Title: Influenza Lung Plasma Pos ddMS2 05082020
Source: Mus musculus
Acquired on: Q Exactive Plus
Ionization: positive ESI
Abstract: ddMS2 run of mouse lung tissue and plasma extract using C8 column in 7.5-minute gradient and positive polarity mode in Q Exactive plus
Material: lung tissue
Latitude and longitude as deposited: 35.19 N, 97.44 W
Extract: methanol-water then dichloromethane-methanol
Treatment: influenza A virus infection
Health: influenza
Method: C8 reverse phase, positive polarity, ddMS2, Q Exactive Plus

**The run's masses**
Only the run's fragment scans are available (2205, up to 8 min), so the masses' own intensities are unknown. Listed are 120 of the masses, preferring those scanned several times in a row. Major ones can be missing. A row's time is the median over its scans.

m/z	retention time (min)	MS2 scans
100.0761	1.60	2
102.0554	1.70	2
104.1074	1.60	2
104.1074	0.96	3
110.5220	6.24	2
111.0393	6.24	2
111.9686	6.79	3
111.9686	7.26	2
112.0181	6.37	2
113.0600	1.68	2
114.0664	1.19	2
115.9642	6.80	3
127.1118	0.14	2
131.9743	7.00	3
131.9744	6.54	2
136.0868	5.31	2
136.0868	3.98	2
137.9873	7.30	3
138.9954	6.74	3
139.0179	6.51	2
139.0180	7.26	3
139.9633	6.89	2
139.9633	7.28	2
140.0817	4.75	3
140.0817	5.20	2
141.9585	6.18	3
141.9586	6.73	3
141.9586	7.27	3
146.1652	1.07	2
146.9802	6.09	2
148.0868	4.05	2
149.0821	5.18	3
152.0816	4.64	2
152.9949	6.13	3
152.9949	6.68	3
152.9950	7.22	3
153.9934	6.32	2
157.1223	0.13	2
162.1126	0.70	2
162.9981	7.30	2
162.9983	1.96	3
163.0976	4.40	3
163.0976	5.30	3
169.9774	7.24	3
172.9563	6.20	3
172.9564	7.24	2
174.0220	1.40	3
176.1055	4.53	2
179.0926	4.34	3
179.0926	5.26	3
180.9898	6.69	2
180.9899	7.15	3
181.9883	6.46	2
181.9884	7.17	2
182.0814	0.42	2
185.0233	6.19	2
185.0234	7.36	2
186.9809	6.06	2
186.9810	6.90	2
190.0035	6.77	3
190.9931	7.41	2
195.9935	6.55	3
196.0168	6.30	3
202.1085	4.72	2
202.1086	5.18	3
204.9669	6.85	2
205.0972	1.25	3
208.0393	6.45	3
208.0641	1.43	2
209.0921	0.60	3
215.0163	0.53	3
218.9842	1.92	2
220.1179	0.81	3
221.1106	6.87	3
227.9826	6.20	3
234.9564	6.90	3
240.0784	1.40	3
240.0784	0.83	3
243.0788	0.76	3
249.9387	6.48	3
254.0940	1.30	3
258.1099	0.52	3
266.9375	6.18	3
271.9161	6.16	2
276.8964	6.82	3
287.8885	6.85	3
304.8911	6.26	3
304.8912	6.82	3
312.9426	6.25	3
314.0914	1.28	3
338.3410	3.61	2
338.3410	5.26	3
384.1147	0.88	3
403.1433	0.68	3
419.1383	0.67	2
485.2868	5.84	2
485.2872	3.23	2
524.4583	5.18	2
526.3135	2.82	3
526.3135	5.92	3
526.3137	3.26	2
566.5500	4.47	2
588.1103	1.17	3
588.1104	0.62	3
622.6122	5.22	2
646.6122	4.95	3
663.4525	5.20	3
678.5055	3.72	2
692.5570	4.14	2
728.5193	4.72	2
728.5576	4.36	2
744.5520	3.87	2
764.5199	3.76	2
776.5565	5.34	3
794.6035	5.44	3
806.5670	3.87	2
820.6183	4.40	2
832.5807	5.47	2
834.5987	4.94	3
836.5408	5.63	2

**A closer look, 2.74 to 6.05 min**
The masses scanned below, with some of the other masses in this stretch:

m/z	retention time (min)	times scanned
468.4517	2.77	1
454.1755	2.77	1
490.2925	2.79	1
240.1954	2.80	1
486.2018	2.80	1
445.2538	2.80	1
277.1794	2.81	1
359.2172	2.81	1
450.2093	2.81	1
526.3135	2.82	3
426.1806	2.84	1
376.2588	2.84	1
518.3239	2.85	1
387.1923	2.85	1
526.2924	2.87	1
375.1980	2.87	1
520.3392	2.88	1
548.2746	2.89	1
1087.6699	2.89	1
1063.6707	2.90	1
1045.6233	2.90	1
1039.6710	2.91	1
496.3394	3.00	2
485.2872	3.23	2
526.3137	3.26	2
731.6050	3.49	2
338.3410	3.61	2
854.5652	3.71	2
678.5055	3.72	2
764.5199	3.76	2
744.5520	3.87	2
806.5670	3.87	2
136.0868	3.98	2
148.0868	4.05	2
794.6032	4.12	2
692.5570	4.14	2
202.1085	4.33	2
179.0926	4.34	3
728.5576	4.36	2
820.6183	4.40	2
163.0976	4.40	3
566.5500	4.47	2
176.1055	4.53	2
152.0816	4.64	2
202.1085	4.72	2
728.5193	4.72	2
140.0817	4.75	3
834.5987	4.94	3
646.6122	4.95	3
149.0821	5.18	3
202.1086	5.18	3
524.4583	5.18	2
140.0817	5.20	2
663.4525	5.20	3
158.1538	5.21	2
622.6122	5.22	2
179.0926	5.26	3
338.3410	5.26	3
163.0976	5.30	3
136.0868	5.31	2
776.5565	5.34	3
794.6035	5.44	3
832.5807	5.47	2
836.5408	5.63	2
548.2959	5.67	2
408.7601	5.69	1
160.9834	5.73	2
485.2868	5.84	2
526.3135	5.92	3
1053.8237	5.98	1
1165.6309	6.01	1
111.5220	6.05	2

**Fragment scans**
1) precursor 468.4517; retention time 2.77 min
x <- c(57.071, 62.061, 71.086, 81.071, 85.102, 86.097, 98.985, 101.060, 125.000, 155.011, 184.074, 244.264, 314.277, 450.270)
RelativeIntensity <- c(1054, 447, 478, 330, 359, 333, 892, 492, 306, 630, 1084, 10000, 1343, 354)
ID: Fragments with one fitting formula: 57.071 C4H9+. Ranked ion formulas (unconfirmed): C28H58N3O2+ 0.18. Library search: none.

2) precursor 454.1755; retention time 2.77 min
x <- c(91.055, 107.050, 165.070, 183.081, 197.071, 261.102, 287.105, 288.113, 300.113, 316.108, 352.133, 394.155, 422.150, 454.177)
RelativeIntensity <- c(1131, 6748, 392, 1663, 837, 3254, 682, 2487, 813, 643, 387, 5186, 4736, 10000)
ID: Mass differences fit CH4O to 422.150, C2H4O2 to 394.155. Ion C27H24N3O4+, likely [M+H]+ of C27H23N3O4; structure open. (p = 0.82).
Candidates for C27H23N3O4 [M+H]+, with the chance of each:
0.20 COC1(Cc2ccc(O)cc2)N=C2C(Cc3ccccc3)=NC(c3ccc(O)cc3)=CN2C1=O (in silico)
0.80 something else

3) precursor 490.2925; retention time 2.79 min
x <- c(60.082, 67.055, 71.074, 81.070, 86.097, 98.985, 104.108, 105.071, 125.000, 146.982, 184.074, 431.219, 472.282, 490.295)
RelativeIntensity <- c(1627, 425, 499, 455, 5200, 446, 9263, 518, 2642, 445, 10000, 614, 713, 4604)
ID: Likely the lipid LPC 16:3 (C24H44NO7P, [M+H]+). (p = 0.82)

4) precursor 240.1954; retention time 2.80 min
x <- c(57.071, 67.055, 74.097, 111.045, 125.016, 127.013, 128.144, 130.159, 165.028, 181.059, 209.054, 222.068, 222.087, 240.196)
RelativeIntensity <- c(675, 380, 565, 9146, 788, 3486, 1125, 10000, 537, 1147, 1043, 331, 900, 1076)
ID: Ion C14H26NO2+, likely [M+H]+ of C14H25NO2; structure open. (p = 0.83).
Candidates for C14H25NO2 [M+H]+, with the chance of each:
0.11 [5-[(dibutylamino)methyl]furan-2-yl]methanol, CCCCN(CCCC)Cc1ccc(CO)o1
0.89 something else

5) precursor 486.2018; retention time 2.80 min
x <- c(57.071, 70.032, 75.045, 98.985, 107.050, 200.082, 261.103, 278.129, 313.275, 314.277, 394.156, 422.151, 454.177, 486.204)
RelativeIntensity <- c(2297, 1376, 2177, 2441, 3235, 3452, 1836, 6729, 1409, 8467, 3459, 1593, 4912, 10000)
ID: Ion C28H28N3O5+, likely [M+H]+ of C28H27N3O5; structure open. (p = 0.88)

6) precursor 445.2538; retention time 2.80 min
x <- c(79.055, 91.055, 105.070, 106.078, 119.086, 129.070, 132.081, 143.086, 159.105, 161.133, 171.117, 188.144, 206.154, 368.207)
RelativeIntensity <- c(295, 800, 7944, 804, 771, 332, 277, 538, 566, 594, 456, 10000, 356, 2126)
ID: Fragments with one fitting formula: 161.133 C12H17+, 143.086 C11H11+, 119.086 C9H11+, 105.070 C8H9+, 91.055 C7H7+. Ranked ion formulas (unconfirmed): C21H37N2O8+ 0.30. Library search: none.

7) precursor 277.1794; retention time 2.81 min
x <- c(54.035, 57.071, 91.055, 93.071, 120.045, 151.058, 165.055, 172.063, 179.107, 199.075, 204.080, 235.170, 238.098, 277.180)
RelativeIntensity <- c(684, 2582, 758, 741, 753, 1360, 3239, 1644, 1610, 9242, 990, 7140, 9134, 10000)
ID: Mass differences fit C2H2O to 235.170. Best ion formula, uncertain: C17H25O3+.

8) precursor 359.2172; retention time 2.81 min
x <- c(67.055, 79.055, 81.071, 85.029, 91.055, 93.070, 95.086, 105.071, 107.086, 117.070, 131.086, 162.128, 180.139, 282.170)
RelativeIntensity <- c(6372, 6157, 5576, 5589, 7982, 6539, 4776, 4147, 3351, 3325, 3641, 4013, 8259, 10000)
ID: Best ion formula, uncertain: C17H31N2O6+. This scan alone may not settle the call. (p = 0.73)

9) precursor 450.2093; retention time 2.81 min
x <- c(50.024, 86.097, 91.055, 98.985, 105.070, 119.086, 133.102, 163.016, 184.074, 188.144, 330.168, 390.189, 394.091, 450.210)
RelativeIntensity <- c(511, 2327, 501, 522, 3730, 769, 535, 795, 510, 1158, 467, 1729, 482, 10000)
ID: Fragments with one fitting formula: 133.102 C10H13+, 119.086 C9H11+, 105.070 C8H9+, 91.055 C7H7+, 86.097 C5H12N+. Ranked ion formulas (unconfirmed): C21H33NNaO8+ 0.15. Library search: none.

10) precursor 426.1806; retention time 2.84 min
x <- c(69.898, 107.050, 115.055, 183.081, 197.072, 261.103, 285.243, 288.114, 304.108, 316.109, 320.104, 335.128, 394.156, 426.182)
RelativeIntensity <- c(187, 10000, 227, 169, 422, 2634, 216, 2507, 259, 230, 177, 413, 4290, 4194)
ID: Mass differences fit CH4O to 394.156. Best ion formula, uncertain: C26H24N3O3+. (p = 0.66).
Candidates for C26H23N3O3 [M+H]+, with the chance of each:
0.16 COC1(Cc2ccc(O)cc2)N=C2C=NC(c3ccccc3)=CN2C1c1ccc(O)cc1 (in silico)
0.84 something else

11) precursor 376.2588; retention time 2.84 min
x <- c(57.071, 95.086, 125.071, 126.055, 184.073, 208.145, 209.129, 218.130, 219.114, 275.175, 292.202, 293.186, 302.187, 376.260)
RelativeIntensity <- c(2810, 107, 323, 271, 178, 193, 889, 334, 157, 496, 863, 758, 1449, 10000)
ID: [M+H]+ of C21H33N3O3, probably CC(C)(C)C(=O)Nc1cc(NC(=O)C(C)(C)C)cc(NC(=O)C(C)(C)C)c1. (p = 0.75).
Candidates for C21H33N3O3 [M+H]+, with the chance of each:
0.75 CC(C)(C)C(=O)Nc1cc(NC(=O)C(C)(C)C)cc(NC(=O)C(C)(C)C)c1
0.25 something else

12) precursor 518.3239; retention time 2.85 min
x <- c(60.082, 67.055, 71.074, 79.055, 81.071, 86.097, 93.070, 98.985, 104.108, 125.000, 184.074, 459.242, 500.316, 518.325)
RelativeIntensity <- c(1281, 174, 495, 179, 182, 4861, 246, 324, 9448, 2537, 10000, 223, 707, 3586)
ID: Best ion formula, uncertain: C24H50NNaO7P+. This ion alone may not settle the call. (p = 0.90)

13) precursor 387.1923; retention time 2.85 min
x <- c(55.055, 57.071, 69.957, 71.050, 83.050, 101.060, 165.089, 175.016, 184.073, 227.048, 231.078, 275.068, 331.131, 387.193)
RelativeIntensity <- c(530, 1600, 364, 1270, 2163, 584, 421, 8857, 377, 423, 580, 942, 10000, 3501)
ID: Mass differences fit C4H8 to 331.131. Best ion formula, uncertain: C21H27N2O5+. (p = 0.75)

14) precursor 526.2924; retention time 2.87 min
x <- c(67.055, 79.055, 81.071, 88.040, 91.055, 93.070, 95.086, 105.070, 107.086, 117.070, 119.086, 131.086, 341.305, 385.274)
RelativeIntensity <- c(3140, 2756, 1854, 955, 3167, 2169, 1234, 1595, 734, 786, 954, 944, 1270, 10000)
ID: [M+H]+ of LPE 22:6, C27H44NO7P (rule-based lipid annotation).

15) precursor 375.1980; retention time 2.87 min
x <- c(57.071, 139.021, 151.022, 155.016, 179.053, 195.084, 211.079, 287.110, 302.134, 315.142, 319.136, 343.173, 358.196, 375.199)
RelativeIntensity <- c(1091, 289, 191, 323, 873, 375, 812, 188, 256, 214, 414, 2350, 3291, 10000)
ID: Probably not a sample metabolite as such: iron adduct ion, FeC18H38NOCl+. (p = 0.62)

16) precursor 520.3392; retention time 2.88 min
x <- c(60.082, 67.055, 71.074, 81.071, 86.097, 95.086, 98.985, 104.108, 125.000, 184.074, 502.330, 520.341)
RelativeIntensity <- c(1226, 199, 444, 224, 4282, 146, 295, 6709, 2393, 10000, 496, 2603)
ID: lysophosphatidylcholine; LPC 18:2; C26H50NO7P; [M+H]+. The chain is known only by its carbons and double bonds.

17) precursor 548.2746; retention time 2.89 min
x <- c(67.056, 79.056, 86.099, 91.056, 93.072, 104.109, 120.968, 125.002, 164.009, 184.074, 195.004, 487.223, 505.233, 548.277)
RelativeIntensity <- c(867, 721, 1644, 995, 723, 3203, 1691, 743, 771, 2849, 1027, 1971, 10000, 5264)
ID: Appears at about the same time as scan 14, and the two masses fit one molecule, C27H44NO7P, as [M+H]+ there and [M+Na]+ here. So this ion is probably C27H44NNaO7P+.

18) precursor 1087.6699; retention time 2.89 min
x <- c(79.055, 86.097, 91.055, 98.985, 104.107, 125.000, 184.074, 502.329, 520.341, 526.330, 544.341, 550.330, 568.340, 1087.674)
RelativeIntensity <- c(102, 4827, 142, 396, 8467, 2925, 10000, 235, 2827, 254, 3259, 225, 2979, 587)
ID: Best ion formula, uncertain: C56H101N2O14P2+. (p = 0.59)

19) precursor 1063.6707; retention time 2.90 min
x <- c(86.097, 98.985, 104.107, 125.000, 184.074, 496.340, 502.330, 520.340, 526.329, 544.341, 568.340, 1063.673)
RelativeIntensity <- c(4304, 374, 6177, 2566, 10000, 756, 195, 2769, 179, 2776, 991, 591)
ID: Fragments with one fitting formula: 104.107 C5H14NO+, 86.097 C5H12N+. Formula: undetermined. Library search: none.

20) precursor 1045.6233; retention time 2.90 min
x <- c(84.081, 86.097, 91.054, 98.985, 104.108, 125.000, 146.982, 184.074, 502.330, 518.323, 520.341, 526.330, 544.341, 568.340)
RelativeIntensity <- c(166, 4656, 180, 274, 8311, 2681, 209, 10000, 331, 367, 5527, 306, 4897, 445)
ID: Fragments with one fitting formula: 104.108 C5H14NO+, 86.097 C5H12N+. Formula: undetermined. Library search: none.

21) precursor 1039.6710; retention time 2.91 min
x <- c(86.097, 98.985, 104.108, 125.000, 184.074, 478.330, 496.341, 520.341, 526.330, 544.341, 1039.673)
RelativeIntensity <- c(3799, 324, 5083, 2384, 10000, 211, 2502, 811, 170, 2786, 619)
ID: Elutes with scan 16, and the two masses fit one molecule, C26H50NO7P, as [M+H]+ there and [2M+H]+ here. The ion is then C52H101N2O14P2+.

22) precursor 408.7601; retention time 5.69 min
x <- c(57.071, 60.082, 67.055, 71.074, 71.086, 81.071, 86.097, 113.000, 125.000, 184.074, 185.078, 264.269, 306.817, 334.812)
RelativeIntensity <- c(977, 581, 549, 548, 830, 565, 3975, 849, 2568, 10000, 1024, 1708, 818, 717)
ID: Fragments with one fitting formula: 86.097 C5H12N+, 81.071 C6H9+, 71.086 C5H11+, 60.082 C3H10N+, 57.071 C4H9+. Formula: undetermined. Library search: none.

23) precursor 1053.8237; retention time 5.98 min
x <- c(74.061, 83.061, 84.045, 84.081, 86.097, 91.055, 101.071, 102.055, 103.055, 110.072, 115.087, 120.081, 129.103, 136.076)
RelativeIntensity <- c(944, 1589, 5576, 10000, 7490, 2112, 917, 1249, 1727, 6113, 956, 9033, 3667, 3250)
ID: Fragments with one fitting formula: 120.081 C8H10N+, 110.072 C5H8N3+, 86.097 C5H12N+, 84.081 C5H10N+, 84.045 C4H6NO+. Formula: undetermined. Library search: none.

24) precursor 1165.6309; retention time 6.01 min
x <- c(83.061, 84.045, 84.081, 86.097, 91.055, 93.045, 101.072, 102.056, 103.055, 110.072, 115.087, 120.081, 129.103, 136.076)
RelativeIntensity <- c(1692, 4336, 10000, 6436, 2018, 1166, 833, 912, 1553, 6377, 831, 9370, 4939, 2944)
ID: Fragments with one fitting formula: 120.081 C8H10N+, 110.072 C5H8N3+, 86.097 C5H12N+, 84.081 C5H10N+, 84.045 C4H6NO+. Formula: undetermined. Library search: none.

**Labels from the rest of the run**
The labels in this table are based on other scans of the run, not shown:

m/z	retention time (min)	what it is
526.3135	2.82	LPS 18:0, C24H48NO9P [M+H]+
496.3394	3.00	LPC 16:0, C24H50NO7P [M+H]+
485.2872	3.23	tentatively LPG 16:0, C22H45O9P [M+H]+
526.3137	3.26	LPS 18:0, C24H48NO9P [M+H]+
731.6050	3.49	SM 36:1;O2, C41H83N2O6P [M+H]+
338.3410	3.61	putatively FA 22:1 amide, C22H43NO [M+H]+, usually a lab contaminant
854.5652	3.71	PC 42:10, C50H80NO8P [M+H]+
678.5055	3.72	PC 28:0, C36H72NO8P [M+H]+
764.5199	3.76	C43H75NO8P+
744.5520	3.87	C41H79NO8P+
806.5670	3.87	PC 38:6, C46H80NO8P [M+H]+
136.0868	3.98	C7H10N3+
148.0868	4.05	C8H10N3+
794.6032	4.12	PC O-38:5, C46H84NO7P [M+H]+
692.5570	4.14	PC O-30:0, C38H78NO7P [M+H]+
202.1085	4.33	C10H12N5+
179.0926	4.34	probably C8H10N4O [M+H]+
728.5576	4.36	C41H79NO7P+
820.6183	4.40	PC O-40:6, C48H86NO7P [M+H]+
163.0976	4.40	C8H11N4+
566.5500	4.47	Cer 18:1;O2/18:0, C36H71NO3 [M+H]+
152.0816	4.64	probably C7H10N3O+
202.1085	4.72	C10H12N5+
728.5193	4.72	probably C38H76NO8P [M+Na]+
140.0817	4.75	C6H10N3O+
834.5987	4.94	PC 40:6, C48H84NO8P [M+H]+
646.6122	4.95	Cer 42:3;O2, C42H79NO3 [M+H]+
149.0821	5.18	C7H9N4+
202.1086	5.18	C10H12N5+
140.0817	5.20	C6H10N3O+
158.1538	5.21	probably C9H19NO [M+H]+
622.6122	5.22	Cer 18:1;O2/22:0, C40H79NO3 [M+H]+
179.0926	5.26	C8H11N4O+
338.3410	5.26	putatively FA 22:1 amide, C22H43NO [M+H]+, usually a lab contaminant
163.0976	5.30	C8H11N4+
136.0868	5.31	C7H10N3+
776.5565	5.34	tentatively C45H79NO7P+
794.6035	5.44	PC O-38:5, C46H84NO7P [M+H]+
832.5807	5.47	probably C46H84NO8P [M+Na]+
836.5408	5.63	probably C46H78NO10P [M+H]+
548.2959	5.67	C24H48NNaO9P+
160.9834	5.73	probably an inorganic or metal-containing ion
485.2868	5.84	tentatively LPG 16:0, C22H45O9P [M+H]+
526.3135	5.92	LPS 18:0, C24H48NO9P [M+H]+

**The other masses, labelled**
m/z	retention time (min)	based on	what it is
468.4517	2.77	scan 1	unlabelled
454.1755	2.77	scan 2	probably C27H23N3O4 [M+H]+
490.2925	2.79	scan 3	likely LPC 16:3, C24H44NO7P [M+H]+
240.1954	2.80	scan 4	probably C14H25NO2 [M+H]+
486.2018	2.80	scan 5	probably C28H27N3O5 [M+H]+
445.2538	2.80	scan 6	unlabelled
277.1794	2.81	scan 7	tentatively C17H25O3+
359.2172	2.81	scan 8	tentatively C17H31N2O6+
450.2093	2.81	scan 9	unlabelled
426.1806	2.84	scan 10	tentatively C26H24N3O3+
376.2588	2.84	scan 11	likely CC(C)(C)C(=O)Nc1cc(NC(=O)C(C)(C)C)cc(NC(=O)C(C)(C)C)c1, C21H33N3O3 [M+H]+, usually a lab contaminant
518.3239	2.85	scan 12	tentatively C24H50NNaO7P+
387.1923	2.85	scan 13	tentatively C21H27N2O5+
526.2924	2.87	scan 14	LPE 22:6, C27H44NO7P [M+H]+
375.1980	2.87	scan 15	probably an iron adduct ion
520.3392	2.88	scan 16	LPC 18:2, C26H50NO7P [M+H]+
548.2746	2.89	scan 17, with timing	probably [M+Na]+ of the molecule that gives 526.2924 (LPE 22:6)
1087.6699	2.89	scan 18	tentatively C56H101N2O14P2+
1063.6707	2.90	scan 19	unlabelled
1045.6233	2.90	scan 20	unlabelled
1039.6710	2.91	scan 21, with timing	probably [2M+H]+ of the molecule that gives 520.3392 (LPC 18:2)
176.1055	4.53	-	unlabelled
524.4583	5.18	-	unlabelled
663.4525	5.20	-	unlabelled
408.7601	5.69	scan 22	unlabelled
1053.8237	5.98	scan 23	unlabelled
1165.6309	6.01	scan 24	unlabelled
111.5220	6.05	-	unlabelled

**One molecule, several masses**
- At 2.87 min, 2 masses probably come from one molecule, LPE 22:6 (C27H44NO7P): 526.2924 [M+H]+ and 548.2746 [M+Na]+.
- At 2.88 min, 2 masses probably come from one molecule, LPC 18:2 (C26H50NO7P): 520.3392 [M+H]+ and 1039.6710 [2M+H]+.